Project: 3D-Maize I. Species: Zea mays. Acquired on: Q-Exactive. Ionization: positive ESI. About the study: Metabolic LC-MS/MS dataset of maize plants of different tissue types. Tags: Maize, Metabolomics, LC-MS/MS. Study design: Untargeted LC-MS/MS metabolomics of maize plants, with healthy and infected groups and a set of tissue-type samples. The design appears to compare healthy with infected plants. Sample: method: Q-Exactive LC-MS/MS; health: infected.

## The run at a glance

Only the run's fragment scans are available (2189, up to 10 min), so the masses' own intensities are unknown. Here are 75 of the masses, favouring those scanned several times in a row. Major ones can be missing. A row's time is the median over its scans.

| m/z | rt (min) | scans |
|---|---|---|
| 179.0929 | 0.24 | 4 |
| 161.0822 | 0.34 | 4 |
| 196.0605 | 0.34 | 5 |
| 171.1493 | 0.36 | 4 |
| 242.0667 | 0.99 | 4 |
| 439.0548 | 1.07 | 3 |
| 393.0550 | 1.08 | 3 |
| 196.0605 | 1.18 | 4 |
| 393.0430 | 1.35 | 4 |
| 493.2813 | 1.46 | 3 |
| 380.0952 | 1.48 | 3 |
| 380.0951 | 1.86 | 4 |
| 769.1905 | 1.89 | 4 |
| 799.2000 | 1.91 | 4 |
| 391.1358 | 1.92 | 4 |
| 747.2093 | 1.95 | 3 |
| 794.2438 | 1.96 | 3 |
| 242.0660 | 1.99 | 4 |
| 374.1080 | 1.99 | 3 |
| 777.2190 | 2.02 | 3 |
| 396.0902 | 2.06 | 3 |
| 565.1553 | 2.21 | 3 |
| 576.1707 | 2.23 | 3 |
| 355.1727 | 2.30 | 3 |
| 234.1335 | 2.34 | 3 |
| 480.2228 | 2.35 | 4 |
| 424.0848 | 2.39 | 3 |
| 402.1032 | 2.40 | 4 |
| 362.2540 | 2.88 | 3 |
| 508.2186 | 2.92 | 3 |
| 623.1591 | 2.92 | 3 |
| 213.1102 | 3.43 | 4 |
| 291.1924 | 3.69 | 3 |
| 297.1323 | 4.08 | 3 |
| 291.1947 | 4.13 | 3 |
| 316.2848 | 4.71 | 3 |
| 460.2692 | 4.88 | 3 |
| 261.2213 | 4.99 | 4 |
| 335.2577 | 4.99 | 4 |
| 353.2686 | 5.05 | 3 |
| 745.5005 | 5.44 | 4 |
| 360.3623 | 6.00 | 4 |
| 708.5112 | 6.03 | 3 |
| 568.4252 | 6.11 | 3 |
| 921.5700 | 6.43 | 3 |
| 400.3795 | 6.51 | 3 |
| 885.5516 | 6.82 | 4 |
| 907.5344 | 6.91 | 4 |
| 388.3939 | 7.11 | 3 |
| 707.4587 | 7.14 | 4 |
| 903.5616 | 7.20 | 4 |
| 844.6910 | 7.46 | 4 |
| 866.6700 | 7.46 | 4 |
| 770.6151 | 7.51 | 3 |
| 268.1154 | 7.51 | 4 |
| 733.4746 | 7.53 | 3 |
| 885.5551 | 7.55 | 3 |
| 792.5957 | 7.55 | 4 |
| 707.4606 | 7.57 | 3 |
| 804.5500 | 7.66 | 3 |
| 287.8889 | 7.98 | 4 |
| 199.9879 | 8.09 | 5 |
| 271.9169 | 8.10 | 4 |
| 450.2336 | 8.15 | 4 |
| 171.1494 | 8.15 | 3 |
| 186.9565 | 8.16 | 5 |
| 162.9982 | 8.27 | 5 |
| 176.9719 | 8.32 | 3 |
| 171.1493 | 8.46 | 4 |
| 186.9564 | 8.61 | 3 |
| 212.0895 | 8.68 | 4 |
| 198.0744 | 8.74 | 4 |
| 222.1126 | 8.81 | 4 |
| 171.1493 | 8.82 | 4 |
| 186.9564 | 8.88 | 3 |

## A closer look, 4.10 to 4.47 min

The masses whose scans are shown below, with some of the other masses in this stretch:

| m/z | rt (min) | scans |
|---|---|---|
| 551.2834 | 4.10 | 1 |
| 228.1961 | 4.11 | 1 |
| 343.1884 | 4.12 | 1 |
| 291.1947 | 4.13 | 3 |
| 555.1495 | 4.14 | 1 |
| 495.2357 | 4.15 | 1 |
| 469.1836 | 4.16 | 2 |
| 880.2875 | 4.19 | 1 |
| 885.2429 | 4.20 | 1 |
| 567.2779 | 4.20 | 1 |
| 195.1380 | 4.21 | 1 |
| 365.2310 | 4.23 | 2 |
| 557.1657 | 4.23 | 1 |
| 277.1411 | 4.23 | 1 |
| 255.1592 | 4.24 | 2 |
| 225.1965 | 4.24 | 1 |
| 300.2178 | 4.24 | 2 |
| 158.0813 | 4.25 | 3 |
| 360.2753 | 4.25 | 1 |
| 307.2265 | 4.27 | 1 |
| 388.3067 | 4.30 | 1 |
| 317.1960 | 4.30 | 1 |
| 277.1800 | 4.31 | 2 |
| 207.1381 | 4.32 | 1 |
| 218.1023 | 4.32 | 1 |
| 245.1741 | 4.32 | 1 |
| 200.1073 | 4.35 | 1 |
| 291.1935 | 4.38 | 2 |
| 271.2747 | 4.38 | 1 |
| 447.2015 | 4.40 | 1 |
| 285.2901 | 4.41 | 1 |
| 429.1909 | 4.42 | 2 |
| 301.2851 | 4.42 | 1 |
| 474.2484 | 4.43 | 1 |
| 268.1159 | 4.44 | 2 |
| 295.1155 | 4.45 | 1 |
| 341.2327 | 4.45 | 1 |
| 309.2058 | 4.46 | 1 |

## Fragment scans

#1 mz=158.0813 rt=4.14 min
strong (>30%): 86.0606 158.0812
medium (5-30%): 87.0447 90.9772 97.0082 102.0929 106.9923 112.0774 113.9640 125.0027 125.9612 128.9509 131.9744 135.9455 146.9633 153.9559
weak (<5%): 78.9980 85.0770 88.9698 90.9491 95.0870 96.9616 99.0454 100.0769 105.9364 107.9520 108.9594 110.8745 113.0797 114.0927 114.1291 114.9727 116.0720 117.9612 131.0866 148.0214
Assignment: Tentative composition C7H12NO3+. Another ion of the same compound would help confirm this.

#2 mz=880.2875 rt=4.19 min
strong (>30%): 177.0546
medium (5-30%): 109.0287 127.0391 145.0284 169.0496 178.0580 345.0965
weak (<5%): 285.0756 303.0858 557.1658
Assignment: [M+NH4]+ of C40H46O21; a weak lead is COc1cc(C=CC(=O)OCC2OC(COC(C)=O)(OC3OC(COC(C)=O)C(O)C(OC(C)=O)C3OC(C)=O)C(OC(=O)C=Cc3ccc(O)c(OC)c3)C2O)ccc1O or something close to it. Estimated probability 0.53. Class: Carboxylic acids and derivatives.
Assigned peaks:
m/z 109.0287 C6H5O2+
m/z 127.0391 C6H7O3+
m/z 145.0284 C9H5O2+
m/z 169.0496 C8H9O4+
m/z 177.0546 C10H9O3+
m/z 303.0858 C16H15O6+
m/z 345.0965 C18H17O7+

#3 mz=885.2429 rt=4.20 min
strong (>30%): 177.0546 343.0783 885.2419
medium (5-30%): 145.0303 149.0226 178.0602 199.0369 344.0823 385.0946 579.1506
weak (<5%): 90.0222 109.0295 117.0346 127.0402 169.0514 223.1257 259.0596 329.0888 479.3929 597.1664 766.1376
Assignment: Appears at about the same time as scan 2, and together they fit one molecule, C40H46O21, as [M+NH4]+ there and [M+Na]+ here. [M+Na]+ of C40H46O21; a weak lead is COc1cc(C=CC(=O)OCC2OC(COC(C)=O)(OC3OC(COC(C)=O)C(O)C(OC(C)=O)C3OC(C)=O)C(OC(=O)C=Cc3ccc(O)c(OC)c3)C2O)ccc1O or something close to it. Estimated probability 0.53. Class: Carboxylic acids and derivatives.
Assigned peaks:
m/z 177.0546 C10H9O3+
m/z 199.0369 C10H8NaO3+
m/z 329.0888 C14H17O9+
m/z 343.0783 C16H16NaO7+
m/z 885.2419 C40H46NaO21+ precursor

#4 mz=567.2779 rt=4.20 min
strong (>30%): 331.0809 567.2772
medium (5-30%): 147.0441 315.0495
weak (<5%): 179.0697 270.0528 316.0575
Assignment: Tentative composition C27H44NaO11+. This scan alone may not settle the call. Much of the strong signal is not assigned to this ion.

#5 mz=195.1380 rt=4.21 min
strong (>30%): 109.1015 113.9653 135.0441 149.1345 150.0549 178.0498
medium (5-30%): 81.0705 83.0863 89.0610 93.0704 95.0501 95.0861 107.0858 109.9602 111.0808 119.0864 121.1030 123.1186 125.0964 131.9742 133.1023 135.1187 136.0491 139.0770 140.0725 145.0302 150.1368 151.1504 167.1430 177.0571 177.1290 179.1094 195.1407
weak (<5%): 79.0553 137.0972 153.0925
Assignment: Likely formula C12H18O2 ([M+H]+, ion C12H19O2+).

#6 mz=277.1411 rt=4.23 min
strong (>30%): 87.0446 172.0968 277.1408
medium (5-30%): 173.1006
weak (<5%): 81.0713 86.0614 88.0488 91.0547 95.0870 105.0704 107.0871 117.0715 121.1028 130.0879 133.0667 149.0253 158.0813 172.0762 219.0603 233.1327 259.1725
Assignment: Tentative composition C14H22NaO4+. Another ion of the same compound would help confirm this.

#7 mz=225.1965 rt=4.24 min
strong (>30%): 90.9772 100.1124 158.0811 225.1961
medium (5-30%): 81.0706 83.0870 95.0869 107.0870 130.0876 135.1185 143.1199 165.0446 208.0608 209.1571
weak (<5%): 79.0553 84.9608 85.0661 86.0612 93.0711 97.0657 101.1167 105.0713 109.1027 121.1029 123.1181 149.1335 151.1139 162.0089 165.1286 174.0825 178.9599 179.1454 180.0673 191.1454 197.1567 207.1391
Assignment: Composition C13H25N2O+; not identified further.

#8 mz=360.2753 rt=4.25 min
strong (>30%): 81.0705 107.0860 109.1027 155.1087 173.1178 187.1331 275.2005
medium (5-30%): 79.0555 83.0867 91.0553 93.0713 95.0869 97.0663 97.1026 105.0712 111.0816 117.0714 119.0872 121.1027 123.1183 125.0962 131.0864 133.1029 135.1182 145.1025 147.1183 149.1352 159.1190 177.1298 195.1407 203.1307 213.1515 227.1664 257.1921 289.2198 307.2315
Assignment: Tentative composition C19H38NO5+. This scan alone may not settle the call.

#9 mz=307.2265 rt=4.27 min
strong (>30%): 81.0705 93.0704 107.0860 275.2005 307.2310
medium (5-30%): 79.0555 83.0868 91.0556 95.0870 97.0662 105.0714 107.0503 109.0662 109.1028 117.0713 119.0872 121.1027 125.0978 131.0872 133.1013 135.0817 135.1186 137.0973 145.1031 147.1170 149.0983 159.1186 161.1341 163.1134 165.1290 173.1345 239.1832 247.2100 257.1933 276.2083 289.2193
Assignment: Composition C19H31O3+; not identified further. This scan alone may not settle the call.

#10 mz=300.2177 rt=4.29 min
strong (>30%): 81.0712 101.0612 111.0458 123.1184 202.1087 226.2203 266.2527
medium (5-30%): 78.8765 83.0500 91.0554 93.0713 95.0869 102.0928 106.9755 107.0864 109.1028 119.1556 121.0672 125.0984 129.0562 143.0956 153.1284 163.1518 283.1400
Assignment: Tentative composition C16H30NO4+. This scan alone may not settle the call. Much of the strong signal is not assigned to this ion.

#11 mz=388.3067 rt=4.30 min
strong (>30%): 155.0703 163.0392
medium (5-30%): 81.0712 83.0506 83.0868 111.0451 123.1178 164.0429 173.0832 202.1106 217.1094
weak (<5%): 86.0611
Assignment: Tentative composition C21H42NO5+. This scan alone may not settle the call.

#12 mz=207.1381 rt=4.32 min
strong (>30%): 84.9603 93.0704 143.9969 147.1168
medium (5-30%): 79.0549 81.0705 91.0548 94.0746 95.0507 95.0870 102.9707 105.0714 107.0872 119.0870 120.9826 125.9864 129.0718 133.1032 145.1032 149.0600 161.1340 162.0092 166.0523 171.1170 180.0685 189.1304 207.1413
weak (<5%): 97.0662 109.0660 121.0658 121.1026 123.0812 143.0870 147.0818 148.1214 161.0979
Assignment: Composition C13H19O2+; not identified further.

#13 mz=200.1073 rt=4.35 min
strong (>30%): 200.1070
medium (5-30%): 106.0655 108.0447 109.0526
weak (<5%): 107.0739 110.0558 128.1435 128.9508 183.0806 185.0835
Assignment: Likely formula C13H13NO ([M+H]+, ion C13H14NO+). Estimated probability 0.99. Class: Benzene and substituted derivatives.
Assigned peaks:
m/z 106.0655 C7H8N+
m/z 107.0739 C7H9N+•
m/z 108.0447 C6H6NO+
m/z 109.0526 C6H7NO+•
m/z 200.1070 C13H14NO+ precursor
Structure candidates for C13H13NO [M+H]+, most likely first:
p-(p-Toluidino)phenol, Cc1ccc(Nc2ccc(O)cc2)cc1 (16%)
4-(2-methylanilino)phenol, Cc1ccccc1Nc1ccc(O)cc1 (3%)
not listed (81%)

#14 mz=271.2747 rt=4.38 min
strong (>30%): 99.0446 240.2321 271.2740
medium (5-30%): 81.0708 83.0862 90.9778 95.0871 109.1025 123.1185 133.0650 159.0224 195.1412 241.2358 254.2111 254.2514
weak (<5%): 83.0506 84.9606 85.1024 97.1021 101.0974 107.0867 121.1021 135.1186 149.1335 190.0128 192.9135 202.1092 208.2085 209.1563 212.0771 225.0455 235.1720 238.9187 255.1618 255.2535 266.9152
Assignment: Likely formula C16H34N2O ([M+H]+, ion C16H35N2O+).

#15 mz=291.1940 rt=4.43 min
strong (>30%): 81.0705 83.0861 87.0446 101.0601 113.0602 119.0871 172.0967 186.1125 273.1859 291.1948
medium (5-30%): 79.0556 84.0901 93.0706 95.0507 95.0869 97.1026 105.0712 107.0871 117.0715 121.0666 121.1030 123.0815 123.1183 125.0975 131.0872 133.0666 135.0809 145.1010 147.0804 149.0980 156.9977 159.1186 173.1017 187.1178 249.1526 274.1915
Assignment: Tentative composition C18H27O3+.

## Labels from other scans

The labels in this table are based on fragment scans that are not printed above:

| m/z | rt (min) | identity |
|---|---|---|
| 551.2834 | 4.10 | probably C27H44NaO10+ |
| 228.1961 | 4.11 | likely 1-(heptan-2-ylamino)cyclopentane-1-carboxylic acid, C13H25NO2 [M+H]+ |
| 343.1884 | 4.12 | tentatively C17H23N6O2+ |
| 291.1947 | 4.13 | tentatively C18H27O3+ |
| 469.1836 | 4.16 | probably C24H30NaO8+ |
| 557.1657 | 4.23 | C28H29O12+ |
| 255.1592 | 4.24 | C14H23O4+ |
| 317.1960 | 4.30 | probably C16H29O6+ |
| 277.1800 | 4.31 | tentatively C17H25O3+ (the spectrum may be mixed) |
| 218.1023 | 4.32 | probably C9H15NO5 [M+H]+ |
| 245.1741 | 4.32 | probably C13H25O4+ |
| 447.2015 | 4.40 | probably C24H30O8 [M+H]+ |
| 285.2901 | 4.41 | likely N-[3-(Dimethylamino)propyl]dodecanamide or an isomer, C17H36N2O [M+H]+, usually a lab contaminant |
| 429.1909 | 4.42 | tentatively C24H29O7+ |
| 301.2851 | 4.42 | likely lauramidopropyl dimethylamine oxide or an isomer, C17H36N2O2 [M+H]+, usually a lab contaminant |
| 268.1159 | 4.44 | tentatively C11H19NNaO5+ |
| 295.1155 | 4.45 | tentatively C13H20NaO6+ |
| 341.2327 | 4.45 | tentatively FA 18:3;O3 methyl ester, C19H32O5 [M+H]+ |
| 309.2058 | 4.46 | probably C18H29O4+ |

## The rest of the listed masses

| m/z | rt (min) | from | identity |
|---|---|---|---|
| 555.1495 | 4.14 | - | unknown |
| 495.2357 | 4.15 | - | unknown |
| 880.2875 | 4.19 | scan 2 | tentatively COc1cc(C=CC(=O)OCC2OC(COC(C)=O)(OC3OC(COC(C)=O)C(O)C(OC(C)=O)C3OC(C)=O)C(OC(=O)C=Cc3ccc(O)c(OC)c3)C2O)ccc1O or an isomer, C40H46O21 [M+NH4]+ |
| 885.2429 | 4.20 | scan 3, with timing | probably [M+Na]+ of the molecule that gives 880.2875 (C40H46O21) |
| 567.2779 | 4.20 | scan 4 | tentatively C27H44NaO11+ (the spectrum may be mixed) |
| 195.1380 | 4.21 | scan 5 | probably C12H18O2 [M+H]+ |
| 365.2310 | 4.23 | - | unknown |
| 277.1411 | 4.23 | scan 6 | tentatively C14H22NaO4+ |
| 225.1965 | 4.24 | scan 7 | probably C13H25N2O+ |
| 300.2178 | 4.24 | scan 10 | tentatively C16H30NO4+ (the spectrum may be mixed) |
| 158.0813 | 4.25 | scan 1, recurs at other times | tentatively C7H12NO3+ (perhaps background, or a peak's tail) |
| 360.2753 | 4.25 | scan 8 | tentatively C19H38NO5+ |
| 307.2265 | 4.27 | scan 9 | probably C19H31O3+ |
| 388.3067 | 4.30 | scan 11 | tentatively C21H42NO5+ |
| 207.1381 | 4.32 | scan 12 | probably C13H19O2+ |
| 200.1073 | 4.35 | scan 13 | probably C13H13NO [M+H]+ |
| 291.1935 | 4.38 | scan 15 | tentatively C18H27O3+ |
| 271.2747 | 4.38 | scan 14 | probably C16H34N2O [M+H]+ |
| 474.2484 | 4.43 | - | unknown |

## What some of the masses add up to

- At 4.19 min, 2 masses probably come from one molecule, tentatively COc1cc(C=CC(=O)OCC2OC(COC(C)=O)(OC3OC(COC(C)=O)C(O)C(OC(C)=O)C3OC(C)=O)C(OC(=O)C=Cc3ccc(O)c(OC)c3)C2O)ccc1O or an isomer (C40H46O21): 880.2875 [M+NH4]+ and 885.2429 [M+Na]+.